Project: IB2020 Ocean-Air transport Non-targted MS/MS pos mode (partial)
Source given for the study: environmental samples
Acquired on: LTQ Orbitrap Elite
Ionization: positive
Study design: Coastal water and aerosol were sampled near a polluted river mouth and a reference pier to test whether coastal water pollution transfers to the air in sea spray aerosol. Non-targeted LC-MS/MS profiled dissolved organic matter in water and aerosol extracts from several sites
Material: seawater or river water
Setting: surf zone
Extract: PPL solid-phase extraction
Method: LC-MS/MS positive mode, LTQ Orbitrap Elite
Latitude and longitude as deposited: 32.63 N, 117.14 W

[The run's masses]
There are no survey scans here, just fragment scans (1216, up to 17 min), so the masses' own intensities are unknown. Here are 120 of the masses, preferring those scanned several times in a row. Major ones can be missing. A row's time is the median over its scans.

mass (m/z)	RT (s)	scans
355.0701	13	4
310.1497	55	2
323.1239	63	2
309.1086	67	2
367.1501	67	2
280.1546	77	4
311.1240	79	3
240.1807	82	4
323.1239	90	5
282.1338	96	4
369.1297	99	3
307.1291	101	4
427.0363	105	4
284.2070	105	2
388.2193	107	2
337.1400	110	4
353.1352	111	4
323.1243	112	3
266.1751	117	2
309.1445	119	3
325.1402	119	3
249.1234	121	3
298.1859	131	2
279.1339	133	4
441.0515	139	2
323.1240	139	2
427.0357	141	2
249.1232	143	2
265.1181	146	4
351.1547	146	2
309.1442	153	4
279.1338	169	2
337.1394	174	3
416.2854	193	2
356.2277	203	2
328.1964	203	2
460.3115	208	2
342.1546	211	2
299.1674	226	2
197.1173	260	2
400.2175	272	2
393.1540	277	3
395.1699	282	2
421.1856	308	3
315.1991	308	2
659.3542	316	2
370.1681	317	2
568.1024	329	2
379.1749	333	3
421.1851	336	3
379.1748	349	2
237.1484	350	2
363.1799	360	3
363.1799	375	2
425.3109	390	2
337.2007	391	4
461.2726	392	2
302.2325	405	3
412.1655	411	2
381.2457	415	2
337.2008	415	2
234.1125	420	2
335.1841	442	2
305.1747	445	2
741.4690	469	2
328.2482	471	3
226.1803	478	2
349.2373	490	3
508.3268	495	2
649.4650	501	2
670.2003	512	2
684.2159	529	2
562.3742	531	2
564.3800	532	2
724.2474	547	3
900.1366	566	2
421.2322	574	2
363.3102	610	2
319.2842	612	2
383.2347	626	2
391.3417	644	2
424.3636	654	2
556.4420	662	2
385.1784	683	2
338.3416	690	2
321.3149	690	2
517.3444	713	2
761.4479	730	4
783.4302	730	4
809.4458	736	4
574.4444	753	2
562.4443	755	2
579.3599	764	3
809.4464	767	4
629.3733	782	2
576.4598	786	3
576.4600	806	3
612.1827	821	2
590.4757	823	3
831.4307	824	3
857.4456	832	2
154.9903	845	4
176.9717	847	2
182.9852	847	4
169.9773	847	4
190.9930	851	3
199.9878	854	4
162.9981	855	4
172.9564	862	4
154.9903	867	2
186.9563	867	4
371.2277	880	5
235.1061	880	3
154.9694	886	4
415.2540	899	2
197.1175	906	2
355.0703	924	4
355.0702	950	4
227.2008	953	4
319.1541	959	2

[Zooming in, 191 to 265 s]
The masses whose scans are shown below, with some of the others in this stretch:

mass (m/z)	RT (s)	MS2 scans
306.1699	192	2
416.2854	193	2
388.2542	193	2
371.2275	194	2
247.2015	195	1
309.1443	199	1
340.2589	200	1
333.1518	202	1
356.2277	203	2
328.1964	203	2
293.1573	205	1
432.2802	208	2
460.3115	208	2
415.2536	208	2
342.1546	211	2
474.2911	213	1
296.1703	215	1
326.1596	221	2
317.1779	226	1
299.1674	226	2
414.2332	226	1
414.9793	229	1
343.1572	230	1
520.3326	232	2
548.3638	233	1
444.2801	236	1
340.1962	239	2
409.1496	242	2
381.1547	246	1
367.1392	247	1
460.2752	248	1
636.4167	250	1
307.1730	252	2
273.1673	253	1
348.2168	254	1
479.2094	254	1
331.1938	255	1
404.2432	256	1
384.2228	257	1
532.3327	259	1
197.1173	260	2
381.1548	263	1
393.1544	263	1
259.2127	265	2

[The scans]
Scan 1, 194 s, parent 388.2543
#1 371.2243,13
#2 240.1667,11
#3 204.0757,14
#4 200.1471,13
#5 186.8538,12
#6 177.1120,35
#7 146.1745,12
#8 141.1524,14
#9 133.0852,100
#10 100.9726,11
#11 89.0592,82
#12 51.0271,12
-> Likely Octaethylene glycol, OCCOCCOCCOCCOCCOCCOCCOCCO (C16H34O9, [M+NH4]+). Confidence 0.88.
Structure candidates for C16H34O9 [M+NH4]+, most likely first: Octaethylene glycol, OCCOCCOCCOCCOCCOCCOCCOCCO 0.88; something else 0.12
Annotated peaks: 89.0592 C4H9O2+ from *CCOCCO; 133.0852 C6H13O3+ from *CCOCCOCCO; 177.1120 C8H17O4+ from *CCOCCOCCOCCO

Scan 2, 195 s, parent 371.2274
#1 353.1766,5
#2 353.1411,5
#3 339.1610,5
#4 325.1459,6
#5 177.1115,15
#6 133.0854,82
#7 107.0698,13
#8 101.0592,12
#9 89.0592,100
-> Comes out with scan 1, and the two masses fit one molecule, C16H34O9, as [M+NH4]+ there and [M+H]+ here. Octaethylene glycol, OCCOCCOCCOCCOCCOCCOCCOCCO or a close isomer (C16H34O9, [M+H]+). Confidence 0.92.
Structure candidates for C16H34O9 [M+H]+, most likely first: Octaethylene glycol, OCCOCCOCCOCCOCCOCCOCCOCCO 0.46; something else 0.54
Annotated peaks: 89.0592 C4H9O2+; 101.0592 C5H9O2+; 107.0698 C4H11O3+; 133.0854 C6H13O3+; 177.1115 C8H17O4+ loss of C8H18O5

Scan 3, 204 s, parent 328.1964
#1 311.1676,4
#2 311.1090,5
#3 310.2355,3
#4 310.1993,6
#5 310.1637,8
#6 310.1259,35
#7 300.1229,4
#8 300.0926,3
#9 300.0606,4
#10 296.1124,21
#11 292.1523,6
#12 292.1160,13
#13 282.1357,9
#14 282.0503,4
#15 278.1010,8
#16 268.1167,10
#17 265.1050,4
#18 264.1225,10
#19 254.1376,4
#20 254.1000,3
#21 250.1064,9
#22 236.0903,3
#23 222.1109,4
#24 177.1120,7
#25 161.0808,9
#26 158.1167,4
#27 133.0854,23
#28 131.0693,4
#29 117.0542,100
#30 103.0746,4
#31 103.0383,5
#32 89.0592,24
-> Likely formula C13H26O8 ([M+NH4]+, ion C13H30NO8+). This scan alone may not settle the call. Confidence 0.87.
Annotated peaks: 89.0592 C4H9O2+; 103.0383 C4H7O3+; 103.0746 C5H11O2+; 117.0542 C5H9O3+; 131.0693 C6H11O3+; 133.0854 C6H13O3+ loss of C7H17NO5; 161.0808 C7H13O4+; 177.1120 C8H17O4+ loss of C5H13NO4

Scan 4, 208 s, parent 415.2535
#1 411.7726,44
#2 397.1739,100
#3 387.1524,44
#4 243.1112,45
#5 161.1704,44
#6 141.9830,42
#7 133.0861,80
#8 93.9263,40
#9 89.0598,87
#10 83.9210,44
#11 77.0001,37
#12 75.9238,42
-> Ion formula probably C18H39O10+.

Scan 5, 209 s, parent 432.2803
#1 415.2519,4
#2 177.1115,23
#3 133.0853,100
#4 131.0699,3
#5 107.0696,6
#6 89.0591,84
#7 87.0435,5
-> Likely Nonaethylene glycol, OCCOCCOCCOCCOCCOCCOCCOCCOCCO (C18H38O10, [M+NH4]+). Confidence 0.87.
Structure candidates for C18H38O10 [M+NH4]+, most likely first: Nonaethylene glycol, OCCOCCOCCOCCOCCOCCOCCOCCOCCO 0.87; something else 0.13
Annotated peaks: 87.0435 C4H7O2+; 89.0591 C4H9O2+ from *CCOCCO; 107.0696 C4H11O3+ from *OCCOCCO; 133.0853 C6H13O3+ from *CCOCCOCCO; 177.1115 C8H17O4+ from *CCOCCOCCOCCO; 415.2519 C18H39O10+ loss of NH3

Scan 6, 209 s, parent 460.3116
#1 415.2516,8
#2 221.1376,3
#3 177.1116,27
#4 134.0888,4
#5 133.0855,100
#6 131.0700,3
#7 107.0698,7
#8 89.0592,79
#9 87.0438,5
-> Tentatively PEG-10EO, CCOCCOCCOCCOCCOCCOCCOCCOCCOCCO (C20H42O10, [M+NH4]+). Confidence 0.54.
Structure candidates for C20H42O10 [M+NH4]+, most likely first: PEG-10EO, CCOCCOCCOCCOCCOCCOCCOCCOCCOCCO 0.54; something else 0.46
Annotated peaks: 87.0438 C4H7O2+; 89.0592 C4H9O2+; 107.0698 C4H11O3+; 133.0855 C6H13O3+; 177.1116 C8H17O4+; 415.2516 C18H39O10+ loss of C2H7N

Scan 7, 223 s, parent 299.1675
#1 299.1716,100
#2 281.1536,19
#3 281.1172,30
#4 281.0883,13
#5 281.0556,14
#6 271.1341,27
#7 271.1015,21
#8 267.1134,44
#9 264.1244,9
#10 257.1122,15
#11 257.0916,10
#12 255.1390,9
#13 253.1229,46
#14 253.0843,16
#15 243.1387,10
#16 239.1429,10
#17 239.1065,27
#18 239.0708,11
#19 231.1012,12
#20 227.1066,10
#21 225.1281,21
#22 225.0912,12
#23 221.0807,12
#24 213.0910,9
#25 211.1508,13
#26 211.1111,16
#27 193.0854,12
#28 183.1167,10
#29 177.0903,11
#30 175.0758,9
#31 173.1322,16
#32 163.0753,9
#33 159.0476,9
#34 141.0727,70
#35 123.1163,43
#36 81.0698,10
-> Ion formula probably C16H27O3S+. This scan alone may not settle the call.

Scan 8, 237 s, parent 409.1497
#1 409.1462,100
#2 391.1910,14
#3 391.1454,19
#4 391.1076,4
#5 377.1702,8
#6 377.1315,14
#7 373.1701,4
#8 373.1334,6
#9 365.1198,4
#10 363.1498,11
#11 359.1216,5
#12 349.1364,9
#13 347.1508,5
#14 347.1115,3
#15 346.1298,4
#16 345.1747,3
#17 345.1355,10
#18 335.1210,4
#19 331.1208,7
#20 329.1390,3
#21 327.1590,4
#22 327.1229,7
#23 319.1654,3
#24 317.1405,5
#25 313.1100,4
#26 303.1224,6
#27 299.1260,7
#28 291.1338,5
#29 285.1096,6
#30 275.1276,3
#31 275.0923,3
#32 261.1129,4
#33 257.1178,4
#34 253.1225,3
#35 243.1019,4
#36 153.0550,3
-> Ion formula probably C20H25O9+.

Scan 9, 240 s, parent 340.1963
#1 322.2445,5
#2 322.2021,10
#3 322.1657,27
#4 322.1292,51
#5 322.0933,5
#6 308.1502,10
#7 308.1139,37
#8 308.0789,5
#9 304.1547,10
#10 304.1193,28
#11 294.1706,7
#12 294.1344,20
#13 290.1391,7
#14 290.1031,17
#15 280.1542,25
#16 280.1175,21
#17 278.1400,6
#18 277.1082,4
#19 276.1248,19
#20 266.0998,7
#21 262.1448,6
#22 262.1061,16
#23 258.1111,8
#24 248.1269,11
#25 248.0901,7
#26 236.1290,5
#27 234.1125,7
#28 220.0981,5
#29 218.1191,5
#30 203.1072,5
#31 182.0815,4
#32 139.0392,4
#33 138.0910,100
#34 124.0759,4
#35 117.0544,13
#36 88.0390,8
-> Ion formula probably C14H30NO8+. This scan alone may not settle the call.

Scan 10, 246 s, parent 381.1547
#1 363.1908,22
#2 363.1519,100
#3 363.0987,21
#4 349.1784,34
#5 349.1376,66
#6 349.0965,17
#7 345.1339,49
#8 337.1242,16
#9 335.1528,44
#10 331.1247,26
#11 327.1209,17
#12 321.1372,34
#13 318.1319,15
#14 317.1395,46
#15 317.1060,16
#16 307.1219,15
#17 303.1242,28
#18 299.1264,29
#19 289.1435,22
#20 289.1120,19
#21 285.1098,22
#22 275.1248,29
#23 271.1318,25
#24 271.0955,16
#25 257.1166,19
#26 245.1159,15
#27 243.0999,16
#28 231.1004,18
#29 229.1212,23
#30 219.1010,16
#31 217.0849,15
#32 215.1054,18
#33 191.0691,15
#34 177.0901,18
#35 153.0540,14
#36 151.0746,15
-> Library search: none. No formula scored well. Precursor loses 3 H2O to 327.1209, C6H10O5 to 219.1010. Low-mass fragments fit 153.0540 C8H9O3+.

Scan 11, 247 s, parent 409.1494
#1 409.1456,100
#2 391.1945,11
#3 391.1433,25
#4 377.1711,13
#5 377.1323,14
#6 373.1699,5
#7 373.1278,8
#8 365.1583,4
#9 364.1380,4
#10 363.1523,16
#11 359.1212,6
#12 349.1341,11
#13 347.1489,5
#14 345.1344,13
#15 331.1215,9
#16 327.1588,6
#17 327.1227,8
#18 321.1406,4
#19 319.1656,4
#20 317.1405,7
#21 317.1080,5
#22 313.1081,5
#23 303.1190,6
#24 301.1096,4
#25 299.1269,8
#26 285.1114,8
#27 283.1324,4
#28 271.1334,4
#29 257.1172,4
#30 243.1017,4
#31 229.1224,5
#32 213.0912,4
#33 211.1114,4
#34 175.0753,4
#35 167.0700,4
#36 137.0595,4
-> Ion formula probably C20H25O9+.

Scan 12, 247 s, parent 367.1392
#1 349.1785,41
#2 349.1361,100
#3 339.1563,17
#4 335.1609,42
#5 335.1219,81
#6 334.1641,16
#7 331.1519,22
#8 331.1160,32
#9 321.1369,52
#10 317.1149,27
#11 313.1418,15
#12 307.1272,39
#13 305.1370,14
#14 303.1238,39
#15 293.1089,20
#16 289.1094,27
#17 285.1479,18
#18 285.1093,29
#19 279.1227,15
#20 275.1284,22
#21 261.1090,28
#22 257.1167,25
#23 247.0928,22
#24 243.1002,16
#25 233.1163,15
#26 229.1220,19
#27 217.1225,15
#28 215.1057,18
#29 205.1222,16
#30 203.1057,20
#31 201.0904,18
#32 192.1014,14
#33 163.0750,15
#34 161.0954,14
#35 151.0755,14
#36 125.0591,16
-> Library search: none. No formula scored well. Precursor loses 2 H2O to 331.1160. Low-mass fragments fit 125.0591 C7H9O2+.

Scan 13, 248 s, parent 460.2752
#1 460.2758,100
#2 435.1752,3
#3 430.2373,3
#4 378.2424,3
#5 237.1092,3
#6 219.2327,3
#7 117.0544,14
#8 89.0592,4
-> Likely formula C19H38O11 ([M+NH4]+, ion C19H42NO11+). This scan alone may not settle the call. Confidence 0.90.
Structure candidates for C19H38O11 [M+NH4]+, most likely first: O=COCCOCCOCCOCCOCCOCCOCCOCCOCCO (in silico) 0.17; something else 0.83
Annotated peaks: 89.0592 C4H9O2+; 117.0544 C5H9O3+; 460.2758 C19H42NO11+ precursor

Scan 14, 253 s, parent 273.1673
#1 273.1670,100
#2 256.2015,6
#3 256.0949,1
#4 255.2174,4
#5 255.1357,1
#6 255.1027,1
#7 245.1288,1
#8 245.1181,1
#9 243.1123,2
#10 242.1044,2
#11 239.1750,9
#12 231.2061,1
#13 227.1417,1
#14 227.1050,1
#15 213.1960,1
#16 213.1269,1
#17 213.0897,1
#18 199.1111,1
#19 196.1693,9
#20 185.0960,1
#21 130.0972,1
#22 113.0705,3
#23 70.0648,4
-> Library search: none. No formula scored well. Low-mass fragments fit 130.0972 C5H12N3O+, 113.0705 C5H9N2O+, 70.0648 C4H8N+. Possible markers: 70.0648 (proline immonium).

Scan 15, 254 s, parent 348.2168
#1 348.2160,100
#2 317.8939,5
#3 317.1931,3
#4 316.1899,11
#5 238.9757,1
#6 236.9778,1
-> Ion formula probably C20H30NO4+. Confidence 0.66.
Annotated peaks: 316.1899 C19H26NO3+ loss of CH4O; 348.2160 C20H30NO4+ precursor

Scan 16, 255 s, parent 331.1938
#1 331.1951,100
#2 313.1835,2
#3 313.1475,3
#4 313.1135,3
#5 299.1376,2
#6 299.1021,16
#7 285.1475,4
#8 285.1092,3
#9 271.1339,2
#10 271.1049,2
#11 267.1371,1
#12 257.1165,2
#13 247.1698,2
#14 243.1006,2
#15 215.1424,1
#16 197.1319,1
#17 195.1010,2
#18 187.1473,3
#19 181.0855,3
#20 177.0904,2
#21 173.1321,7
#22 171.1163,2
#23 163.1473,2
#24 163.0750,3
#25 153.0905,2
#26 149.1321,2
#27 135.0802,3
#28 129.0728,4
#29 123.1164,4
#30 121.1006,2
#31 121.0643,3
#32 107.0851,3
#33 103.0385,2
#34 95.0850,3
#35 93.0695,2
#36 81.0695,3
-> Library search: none. No formula scored well. Low-mass fragments fit 173.1321 C13H17+, 171.1163 C13H15+, 163.1473 C12H19+, 153.0905 C9H13O2+, 149.1321 C11H17+, 123.1164 C9H15+, 121.1006 C9H13+, 121.0643 C8H9O+, 107.0851 C8H11+, 103.0385 C4H7O3+, 95.0850 C7H11+, 93.0695 C7H9+, 81.0695 C6H9+.

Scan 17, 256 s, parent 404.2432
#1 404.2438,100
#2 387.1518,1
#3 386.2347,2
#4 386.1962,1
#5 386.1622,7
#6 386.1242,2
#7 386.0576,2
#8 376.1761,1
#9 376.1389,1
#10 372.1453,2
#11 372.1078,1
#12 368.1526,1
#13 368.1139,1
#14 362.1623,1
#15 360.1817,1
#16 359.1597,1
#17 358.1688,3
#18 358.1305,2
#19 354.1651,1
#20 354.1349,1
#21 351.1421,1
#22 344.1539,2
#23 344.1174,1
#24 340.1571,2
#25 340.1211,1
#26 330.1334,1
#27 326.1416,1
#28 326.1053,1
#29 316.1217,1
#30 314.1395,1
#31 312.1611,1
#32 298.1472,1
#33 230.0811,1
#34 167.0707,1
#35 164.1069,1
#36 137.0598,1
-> Reads as calcium adduct ion (CaC17H38N3O5+). Confidence 0.63.

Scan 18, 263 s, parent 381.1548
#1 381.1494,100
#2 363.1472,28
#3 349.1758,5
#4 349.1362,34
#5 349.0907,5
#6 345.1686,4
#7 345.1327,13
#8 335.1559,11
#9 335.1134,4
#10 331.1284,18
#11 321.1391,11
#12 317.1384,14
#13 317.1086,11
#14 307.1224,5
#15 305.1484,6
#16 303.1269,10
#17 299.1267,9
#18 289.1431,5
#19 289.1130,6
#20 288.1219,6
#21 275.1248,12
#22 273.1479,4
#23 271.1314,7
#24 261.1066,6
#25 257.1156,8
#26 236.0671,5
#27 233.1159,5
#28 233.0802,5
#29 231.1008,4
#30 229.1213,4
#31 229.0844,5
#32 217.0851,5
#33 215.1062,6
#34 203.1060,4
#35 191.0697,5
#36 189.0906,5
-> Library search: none. No formula scored well. Precursor loses 2 H2O to 345.1327, CH2O2 + H2O to 317.1384.

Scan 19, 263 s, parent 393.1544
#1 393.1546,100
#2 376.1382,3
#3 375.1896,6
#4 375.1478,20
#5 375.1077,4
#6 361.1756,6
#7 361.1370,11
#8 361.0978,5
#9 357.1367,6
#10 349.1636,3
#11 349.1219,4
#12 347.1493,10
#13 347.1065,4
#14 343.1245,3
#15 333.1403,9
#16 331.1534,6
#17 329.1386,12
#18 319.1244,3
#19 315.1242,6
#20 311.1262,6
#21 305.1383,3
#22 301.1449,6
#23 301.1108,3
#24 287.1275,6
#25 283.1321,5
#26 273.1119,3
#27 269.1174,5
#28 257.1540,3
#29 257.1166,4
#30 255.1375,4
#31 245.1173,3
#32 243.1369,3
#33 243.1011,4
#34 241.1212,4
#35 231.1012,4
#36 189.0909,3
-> Ion formula C20H25O8+; adduct and structure open. This scan alone may not settle the call.

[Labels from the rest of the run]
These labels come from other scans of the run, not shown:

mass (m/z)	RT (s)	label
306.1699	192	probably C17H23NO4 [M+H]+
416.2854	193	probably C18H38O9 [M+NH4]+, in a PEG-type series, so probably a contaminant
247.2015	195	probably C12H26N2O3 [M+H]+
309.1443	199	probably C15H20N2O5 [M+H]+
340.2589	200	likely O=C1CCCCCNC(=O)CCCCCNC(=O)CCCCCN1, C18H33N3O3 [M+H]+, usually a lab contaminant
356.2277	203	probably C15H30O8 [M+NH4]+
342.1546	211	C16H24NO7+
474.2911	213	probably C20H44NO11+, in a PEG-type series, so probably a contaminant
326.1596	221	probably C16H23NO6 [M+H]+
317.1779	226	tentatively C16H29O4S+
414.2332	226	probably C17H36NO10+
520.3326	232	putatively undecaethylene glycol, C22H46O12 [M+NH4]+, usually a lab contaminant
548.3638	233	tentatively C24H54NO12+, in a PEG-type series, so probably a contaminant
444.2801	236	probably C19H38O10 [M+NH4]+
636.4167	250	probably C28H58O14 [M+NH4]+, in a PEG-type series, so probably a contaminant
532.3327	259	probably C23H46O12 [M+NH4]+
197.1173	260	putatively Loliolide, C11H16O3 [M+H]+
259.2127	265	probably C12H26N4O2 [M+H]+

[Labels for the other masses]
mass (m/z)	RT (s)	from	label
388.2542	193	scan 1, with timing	probably [M+NH4]+ of the molecule that gives 371.2275 (Octaethylene glycol or an isomer), usually a lab contaminant
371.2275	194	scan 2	Octaethylene glycol or an isomer, C16H34O9 [M+H]+, usually a lab contaminant
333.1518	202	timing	probably [M+Na]+ of the molecule that gives 328.1964 (C13H26O8)
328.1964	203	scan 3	probably C13H26O8 [M+NH4]+
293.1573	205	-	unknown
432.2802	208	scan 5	likely Nonaethylene glycol, C18H38O10 [M+NH4]+, usually a lab contaminant
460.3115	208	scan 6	tentatively PEG-10EO, C20H42O10 [M+NH4]+, usually a lab contaminant
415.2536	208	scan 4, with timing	probably [M+H]+ of the molecule that gives 432.2802 (likely Nonaethylene glycol), usually a lab contaminant
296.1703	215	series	probably an ethoxylated polymer, one of a series 44.026 Da apart in neutral mass
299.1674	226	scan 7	tentatively C16H27O3S+
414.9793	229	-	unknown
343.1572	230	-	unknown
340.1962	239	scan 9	tentatively C14H30NO8+, in a PEG-type series, so probably a contaminant
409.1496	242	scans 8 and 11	tentatively C20H25O9+
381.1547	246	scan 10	unknown
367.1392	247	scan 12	unknown
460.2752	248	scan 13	probably C19H38O11 [M+NH4]+
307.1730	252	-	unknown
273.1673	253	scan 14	unknown
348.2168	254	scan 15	tentatively C20H30NO4+
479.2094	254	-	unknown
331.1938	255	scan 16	unknown
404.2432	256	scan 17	probably a calcium adduct ion
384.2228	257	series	probably an ethoxylated polymer, one of a series 44.026 Da apart in neutral mass
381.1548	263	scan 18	unknown
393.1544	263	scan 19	probably C20H25O8+

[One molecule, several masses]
- At 194 s, 2 masses probably come from one molecule, Octaethylene glycol or an isomer (C16H34O9), usually a lab contaminant: 371.2275 [M+H]+ and 388.2542 [M+NH4]+.
- At 203 s, 2 masses probably come from one molecule, C13H26O8: 328.1964 [M+NH4]+ and 333.1518 [M+Na]+.
- At 208 s, 2 masses probably come from one molecule, likely Nonaethylene glycol (C18H38O10), usually a lab contaminant: 432.2802 [M+NH4]+ and 415.2536 [M+H]+.